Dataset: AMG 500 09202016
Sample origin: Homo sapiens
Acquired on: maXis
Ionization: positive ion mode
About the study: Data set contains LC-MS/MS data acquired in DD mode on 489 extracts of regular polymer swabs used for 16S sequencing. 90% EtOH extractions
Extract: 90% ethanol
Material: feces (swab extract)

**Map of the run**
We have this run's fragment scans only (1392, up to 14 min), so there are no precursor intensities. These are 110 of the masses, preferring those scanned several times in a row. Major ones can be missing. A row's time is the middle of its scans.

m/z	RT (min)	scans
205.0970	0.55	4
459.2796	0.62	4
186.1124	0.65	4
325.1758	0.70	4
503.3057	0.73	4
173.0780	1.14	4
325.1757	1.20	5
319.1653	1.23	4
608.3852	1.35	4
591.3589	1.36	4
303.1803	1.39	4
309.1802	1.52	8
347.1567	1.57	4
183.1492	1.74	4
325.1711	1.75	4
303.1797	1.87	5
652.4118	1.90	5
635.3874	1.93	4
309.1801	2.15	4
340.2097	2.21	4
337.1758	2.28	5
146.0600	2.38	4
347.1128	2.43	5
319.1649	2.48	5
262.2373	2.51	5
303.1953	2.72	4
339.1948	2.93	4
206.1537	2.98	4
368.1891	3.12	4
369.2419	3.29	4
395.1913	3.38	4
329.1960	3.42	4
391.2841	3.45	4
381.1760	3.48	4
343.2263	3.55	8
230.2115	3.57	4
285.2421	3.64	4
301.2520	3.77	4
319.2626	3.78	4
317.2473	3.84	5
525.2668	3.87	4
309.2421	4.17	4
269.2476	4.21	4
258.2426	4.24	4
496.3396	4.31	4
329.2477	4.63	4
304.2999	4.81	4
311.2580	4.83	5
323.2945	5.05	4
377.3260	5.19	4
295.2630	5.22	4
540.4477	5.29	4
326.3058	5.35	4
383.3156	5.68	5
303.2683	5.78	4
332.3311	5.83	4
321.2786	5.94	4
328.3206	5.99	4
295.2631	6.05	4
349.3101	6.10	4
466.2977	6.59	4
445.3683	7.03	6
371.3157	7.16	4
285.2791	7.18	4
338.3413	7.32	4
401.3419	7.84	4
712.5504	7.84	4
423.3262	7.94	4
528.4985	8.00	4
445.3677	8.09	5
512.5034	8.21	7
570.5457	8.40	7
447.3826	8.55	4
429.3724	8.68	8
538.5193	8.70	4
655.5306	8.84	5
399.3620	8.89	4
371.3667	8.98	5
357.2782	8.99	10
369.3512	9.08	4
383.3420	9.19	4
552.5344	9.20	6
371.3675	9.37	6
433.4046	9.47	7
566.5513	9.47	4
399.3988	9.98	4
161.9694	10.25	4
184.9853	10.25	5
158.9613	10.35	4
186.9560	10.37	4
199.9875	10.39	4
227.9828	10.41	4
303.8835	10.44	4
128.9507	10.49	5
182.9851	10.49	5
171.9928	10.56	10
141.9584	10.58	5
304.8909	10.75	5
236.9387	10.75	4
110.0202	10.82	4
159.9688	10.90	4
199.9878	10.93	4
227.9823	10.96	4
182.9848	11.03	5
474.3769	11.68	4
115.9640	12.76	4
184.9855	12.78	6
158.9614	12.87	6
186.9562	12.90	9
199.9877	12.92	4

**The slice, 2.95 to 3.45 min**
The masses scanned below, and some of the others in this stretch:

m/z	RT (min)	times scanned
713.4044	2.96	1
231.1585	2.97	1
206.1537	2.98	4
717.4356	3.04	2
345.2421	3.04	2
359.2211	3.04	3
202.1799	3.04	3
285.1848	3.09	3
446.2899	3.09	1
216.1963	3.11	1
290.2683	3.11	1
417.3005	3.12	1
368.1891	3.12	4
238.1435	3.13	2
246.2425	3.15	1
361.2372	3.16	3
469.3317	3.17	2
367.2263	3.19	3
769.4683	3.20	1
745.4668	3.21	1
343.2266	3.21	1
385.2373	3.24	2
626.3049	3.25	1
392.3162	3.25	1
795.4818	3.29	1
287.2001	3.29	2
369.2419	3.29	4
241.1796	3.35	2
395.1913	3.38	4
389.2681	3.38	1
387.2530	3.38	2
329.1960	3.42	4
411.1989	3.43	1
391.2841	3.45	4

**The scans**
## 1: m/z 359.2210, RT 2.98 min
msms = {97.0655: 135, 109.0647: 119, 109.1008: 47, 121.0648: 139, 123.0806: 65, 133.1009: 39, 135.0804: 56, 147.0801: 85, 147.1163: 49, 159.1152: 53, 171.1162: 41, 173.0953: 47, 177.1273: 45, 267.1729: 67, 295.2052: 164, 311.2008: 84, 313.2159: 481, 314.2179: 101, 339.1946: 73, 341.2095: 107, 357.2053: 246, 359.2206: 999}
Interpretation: The ion is C22H31O4+. Confidence 1.00. Class: Steroids and steroid derivatives.
Peak assignments: 97.0655 C6H9O+; 109.0647 C7H9O+; 109.1008 C8H13+; 121.0648 C8H9O+; 123.0806 C8H11O+; 133.1009 C10H13+; 135.0804 C9H11O+; 147.0801 C10H11O+; 147.1163 C11H15+; 171.1162 C13H15+; 173.0953 C12H13O+; 177.1273 C12H17O+; 267.1729 C19H23O+; 295.2052 C21H27O+; 311.2008 C21H27O2+; 313.2159 C21H29O2+; 341.2095 C22H29O3+; 359.2206 C22H31O4+ precursor

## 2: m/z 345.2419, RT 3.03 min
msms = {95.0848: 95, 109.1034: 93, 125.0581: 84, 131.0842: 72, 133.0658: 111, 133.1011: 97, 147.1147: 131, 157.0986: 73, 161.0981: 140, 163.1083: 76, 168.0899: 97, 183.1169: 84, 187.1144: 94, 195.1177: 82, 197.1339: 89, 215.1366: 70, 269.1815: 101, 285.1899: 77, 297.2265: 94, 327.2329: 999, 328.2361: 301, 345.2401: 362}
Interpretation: The ion is C22H33O3+.

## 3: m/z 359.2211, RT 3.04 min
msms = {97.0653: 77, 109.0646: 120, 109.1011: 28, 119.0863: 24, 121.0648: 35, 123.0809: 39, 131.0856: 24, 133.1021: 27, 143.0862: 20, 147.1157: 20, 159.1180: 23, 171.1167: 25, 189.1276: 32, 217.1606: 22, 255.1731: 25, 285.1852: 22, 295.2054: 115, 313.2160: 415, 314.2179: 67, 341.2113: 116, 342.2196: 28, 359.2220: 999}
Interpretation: The ion is C22H31O4+. Confidence 1.00. Class: Steroids and steroid derivatives.
Peak assignments: 97.0653 C6H9O+; 109.0646 C7H9O+; 109.1011 C8H13+; 119.0863 C9H11+; 121.0648 C8H9O+; 123.0809 C8H11O+; 131.0856 C10H11+; 143.0862 C11H11+; 147.1157 C11H15+; 171.1167 C13H15+; 189.1276 C13H17O+; 255.1731 C18H23O+; 285.1852 C19H25O2+; 295.2054 C21H27O+; 313.2160 C21H29O2+; 341.2113 C22H29O3+; 359.2220 C22H31O4+ precursor

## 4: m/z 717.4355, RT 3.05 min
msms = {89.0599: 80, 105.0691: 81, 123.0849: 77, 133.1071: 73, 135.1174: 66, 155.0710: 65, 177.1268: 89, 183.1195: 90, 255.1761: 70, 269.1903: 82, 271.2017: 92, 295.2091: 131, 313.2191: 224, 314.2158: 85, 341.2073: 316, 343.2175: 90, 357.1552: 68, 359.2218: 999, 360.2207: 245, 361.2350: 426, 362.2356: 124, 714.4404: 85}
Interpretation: The ion at 359.2218 would be the monomer if this is a proton-bound dimer. Small ions: 105.0691 C8H9+, 89.0599 C4H9O2+.

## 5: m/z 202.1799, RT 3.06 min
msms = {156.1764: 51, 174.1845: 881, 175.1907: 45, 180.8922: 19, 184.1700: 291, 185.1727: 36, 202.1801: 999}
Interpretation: Likely formula C11H23NO2 ([M+H]+, ion C11H24NO2+). Confidence 0.97.
Peak assignments: 174.1845 C10H24NO+; 184.1700 C11H22NO+; 202.1801 C11H24NO2+ precursor
Possible structures for C11H23NO2 [M+H]+ (probability): CCCCCCCCN(C=O)CCO (in silico), p=18%; something else, p=82%

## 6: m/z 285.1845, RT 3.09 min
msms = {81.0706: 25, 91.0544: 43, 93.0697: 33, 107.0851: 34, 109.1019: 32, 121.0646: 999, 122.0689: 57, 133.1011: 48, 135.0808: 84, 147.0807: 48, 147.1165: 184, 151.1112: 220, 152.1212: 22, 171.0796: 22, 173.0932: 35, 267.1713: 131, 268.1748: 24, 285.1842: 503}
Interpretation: Likely Androsta-1,4-Dien-3,17-Dione, CC12C=CC(=O)C=C1CCC1C2CCC2(C)C(=O)CCC12 (C19H24O2, [M+H]+). Confidence 0.76. Class: Steroids and steroid derivatives.
Peak assignments: 91.0544 C7H7+; 121.0646 C8H9O+; 133.1011 C10H13+; 135.0808 C9H11O+; 147.0807 C10H11O+; 147.1165 C11H15+; 151.1112 C10H15O+; 285.1842 C19H25O2+ precursor
Possible structures for C19H24O2 [M+H]+ (probability): Androsta-1,4-Dien-3,17-Dione, CC12C=CC(=O)C=C1CCC1C2CCC2(C)C(=O)CCC12, p=76%; CC12CCC3C(CCC4=CC(=O)C=CC43C)C1CC(=O)C2, p=10%; something else, p=14%

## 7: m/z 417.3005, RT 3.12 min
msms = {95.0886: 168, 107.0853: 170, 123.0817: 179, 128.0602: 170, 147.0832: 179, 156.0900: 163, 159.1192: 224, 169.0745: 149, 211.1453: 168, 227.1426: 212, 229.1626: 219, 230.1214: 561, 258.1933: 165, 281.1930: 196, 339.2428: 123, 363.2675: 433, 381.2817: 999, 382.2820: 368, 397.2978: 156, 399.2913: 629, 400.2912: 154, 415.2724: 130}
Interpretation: Tentative composition C26H41O4+. Much of the strong signal is not assigned to this ion.

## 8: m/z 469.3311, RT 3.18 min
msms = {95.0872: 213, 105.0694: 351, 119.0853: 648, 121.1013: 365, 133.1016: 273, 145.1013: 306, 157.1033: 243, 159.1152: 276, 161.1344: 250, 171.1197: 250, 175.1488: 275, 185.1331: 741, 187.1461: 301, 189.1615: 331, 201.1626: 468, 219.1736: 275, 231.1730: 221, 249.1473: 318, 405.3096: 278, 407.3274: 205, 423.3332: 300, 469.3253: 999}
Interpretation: Small ions: 145.1013 C11H13+, 133.1016 C10H13+, 121.1013 C9H13+, 119.0853 C9H11+, 105.0694 C8H9+.

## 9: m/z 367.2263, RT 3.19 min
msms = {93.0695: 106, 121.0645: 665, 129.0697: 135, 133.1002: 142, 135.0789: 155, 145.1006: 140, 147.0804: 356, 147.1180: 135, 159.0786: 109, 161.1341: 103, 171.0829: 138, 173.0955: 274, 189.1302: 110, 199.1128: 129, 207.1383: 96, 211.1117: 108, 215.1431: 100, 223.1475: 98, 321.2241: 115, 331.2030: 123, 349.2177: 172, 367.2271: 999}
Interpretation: The ion is C24H31O3+. Confidence 1.00. Class: Steroids and steroid derivatives.
Peak assignments: 93.0695 C7H9+; 121.0645 C8H9O+; 129.0697 C10H9+; 133.1002 C10H13+; 145.1006 C11H13+; 147.0804 C10H11O+; 173.0955 C12H13O+; 207.1383 C13H19O2+; 211.1117 C15H15O+; 215.1431 C15H19O+; 223.1475 C17H19+

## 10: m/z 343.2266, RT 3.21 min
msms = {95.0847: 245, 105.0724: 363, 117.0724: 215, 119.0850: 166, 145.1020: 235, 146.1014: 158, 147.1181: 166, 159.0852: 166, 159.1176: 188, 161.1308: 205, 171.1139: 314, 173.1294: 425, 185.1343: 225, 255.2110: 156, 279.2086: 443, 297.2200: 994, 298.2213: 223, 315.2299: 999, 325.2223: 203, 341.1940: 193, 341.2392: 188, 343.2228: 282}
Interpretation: The ion is C22H31O3+.

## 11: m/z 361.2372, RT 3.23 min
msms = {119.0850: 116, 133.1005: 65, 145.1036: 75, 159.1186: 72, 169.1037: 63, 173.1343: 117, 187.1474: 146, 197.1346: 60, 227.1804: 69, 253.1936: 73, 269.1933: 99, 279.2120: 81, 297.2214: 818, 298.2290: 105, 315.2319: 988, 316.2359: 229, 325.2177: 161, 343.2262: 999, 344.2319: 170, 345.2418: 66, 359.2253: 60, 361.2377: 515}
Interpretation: Likely formula C22H32O4 ([M+H]+, ion C22H33O4+). Confidence 0.96.
Peak assignments: 119.0850 C9H11+; 133.1005 C10H13+; 187.1474 C14H19+; 297.2214 C21H29O+; 298.2290 C21H30O+•; 315.2319 C21H31O2+; 343.2262 C22H31O3+; 361.2377 C22H33O4+ precursor
Possible structures for C22H32O4 [M+H]+ (probability): CC(C(=O)O)C1CCC2C3CCC4CC5CCC4(C)C3(O5)C(=O)CC12C, p=10%; CC(=O)C1(O)CCC2C3CC=C4CC(OC=O)CCC4(C)C3CCC21C, p=3%; CC(=O)C1(C(=O)O)CCC2C3CC=C4CC(O)CCC4(C)C3CCC21C, p=3%; something else, p=84%

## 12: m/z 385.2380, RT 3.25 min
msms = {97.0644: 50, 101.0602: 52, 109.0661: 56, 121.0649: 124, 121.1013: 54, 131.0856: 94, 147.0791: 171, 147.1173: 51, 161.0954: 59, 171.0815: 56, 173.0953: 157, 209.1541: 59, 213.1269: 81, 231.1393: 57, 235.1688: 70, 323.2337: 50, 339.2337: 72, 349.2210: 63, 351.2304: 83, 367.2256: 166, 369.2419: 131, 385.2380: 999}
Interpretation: Tentative composition C24H33O4+.

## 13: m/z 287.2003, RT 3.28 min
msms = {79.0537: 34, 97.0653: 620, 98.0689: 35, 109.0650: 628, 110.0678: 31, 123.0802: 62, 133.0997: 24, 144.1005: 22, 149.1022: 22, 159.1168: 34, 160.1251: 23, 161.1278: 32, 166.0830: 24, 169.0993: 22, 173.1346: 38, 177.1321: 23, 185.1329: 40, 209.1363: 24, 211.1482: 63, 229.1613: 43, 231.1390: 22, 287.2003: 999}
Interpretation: Tentatively 4-Androstene-3,17-dione, CC12CCC3C(CCC4=CC(=O)CCC43C)C1CCC2=O (C19H26O2, [M+H]+). Confidence 0.59. Class: Steroids and steroid derivatives.
Peak assignments: 79.0537 C6H7+; 97.0653 C6H9O+; 109.0650 C7H9O+; 123.0802 C8H11O+; 159.1168 C12H15+; 185.1329 C14H17+; 211.1482 C16H19+; 287.2003 C19H27O2+ precursor
Possible structures for C19H26O2 [M+H]+ (probability): 4-Androstene-3,17-dione, CC12CCC3C(CCC4=CC(=O)CCC43C)C1CCC2=O, p=59%; CC1C(=O)CCC2C1CC1C2CCC2=CC(=O)CCC21C, p=4%; something else, p=37%

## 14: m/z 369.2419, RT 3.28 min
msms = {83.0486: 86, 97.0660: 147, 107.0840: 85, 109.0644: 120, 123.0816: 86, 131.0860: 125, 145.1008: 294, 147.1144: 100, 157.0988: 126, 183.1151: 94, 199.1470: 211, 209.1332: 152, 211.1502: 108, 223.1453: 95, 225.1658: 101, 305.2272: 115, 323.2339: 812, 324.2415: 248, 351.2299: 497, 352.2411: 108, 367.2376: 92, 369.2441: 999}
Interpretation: The ion is C24H33O3+.

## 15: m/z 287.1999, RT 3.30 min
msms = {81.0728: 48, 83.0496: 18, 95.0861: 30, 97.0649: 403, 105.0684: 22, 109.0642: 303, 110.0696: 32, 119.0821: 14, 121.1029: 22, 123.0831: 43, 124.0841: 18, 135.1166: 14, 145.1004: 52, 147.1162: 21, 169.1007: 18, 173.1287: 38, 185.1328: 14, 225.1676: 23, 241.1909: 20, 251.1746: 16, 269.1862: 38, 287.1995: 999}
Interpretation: Tentatively 4-Androstene-3,17-dione, CC12CCC3C(CCC4=CC(=O)CCC43C)C1CCC2=O (C19H26O2, [M+H]+). Confidence 0.59. Class: Steroids and steroid derivatives.
Peak assignments: 83.0496 C5H7O+; 95.0861 C7H11+; 97.0649 C6H9O+; 109.0642 C7H9O+; 145.1004 C11H13+; 147.1162 C11H15+; 169.1007 C13H13+; 287.1995 C19H27O2+ precursor
Possible structures for C19H26O2 [M+H]+ (probability): 4-Androstene-3,17-dione, CC12CCC3C(CCC4=CC(=O)CCC43C)C1CCC2=O, p=59%; CC1C(=O)CCC2C1CC1C2CCC2=CC(=O)CCC21C, p=4%; something else, p=37%

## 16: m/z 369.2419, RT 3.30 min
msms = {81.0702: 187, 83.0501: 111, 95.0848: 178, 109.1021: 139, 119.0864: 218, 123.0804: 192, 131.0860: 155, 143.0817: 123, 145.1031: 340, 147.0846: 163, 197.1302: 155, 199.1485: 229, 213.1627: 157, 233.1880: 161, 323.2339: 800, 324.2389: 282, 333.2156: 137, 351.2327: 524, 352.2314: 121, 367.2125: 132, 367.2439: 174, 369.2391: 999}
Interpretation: Small ions: 143.0817 C6H11N2O2+, 131.0860 C10H11+, 123.0804 C8H11O+, 95.0848 C7H11+, 81.0702 C6H9+.

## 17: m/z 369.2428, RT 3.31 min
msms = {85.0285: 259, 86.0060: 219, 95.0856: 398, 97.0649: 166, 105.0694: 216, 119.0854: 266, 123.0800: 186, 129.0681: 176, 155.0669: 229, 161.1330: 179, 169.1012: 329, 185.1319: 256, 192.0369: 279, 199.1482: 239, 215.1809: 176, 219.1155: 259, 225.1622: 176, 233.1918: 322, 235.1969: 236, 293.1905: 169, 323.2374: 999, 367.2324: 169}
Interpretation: Tentative composition C24H33O3+.

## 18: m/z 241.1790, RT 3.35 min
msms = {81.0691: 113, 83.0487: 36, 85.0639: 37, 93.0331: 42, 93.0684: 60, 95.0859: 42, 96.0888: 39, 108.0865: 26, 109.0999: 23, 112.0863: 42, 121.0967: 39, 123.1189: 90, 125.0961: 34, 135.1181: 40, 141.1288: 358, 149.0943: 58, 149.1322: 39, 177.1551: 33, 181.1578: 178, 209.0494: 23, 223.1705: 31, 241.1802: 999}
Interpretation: The ion is C14H25O3+. A better scan would help confirm this.

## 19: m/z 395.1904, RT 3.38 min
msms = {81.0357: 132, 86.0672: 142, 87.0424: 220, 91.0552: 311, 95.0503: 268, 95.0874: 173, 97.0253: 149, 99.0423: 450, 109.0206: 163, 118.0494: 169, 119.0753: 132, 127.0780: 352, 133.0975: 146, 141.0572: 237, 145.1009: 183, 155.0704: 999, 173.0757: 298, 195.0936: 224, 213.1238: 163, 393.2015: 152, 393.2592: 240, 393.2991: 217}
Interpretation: Small ions: 155.0704 C8H11O3+, 145.1009 C11H13+, 118.0494 C4H8NO3+.

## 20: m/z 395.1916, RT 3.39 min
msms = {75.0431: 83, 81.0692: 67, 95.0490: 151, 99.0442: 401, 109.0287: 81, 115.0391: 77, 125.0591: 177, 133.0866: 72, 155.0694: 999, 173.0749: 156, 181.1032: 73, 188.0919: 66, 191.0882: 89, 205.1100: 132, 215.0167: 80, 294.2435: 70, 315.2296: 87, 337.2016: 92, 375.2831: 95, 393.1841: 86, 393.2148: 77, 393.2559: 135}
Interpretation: Small ions: 115.0391 C5H7O3+, 109.0287 C6H5O2+, 99.0442 C5H7O2+, 95.0490 C6H7O+, 81.0692 C6H9+.

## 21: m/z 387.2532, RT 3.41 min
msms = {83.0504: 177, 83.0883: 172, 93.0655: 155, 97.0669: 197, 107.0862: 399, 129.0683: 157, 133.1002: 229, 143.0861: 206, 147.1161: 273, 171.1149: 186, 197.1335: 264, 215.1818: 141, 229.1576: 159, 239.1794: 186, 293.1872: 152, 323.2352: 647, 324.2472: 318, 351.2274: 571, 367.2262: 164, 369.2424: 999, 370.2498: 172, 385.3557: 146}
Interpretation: The ion is C24H35O4+.

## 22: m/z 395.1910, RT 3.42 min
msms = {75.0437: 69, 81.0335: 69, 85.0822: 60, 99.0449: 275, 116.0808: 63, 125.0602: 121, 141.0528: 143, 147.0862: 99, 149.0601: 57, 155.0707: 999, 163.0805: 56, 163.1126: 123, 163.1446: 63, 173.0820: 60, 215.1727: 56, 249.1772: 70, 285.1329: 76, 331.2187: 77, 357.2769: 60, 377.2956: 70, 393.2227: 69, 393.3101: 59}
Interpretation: Small ions: 173.0820 C9H9N4+, 155.0707 C8H11O3+, 125.0602 C7H9O2+, 81.0335 C5H5O+, 75.0437 C3H7O2+.

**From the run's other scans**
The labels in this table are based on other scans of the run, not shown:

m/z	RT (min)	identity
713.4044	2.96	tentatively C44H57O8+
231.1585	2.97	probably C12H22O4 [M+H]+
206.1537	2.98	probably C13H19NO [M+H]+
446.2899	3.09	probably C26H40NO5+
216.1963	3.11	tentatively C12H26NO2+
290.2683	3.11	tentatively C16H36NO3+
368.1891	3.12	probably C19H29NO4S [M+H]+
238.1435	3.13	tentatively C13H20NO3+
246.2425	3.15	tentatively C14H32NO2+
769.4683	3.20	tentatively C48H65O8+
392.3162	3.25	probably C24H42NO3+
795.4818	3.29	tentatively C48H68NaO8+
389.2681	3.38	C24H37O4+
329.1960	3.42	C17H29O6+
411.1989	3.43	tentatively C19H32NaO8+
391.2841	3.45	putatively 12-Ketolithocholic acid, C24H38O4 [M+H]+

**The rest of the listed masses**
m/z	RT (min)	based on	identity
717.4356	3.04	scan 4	unknown
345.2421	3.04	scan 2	probably C22H33O3+
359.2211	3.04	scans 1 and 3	C22H31O4+
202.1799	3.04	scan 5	probably C11H23NO2 [M+H]+
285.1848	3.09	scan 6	likely Androsta-1,4-Dien-3,17-Dione, C19H24O2 [M+H]+
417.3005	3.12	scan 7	tentatively C26H41O4+ (the spectrum may be mixed)
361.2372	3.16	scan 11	probably C22H32O4 [M+H]+
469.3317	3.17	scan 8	unknown
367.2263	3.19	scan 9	C24H31O3+
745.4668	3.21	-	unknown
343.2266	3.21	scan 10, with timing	probably [M+H-H2O]+ of the molecule that gives 361.2372 (C22H32O4)
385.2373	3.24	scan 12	tentatively C24H33O4+
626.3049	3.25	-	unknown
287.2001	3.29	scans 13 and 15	tentatively 4-Androstene-3,17-dione, C19H26O2 [M+H]+
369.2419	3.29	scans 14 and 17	probably C24H33O3+
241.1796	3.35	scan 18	probably C14H25O3+
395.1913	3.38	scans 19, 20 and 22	unknown
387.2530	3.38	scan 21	probably C24H35O4+

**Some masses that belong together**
- At 3.16 min, 2 masses probably come from one molecule, C22H32O4: 361.2372 [M+H]+ and 343.2266 [M+H-H2O]+.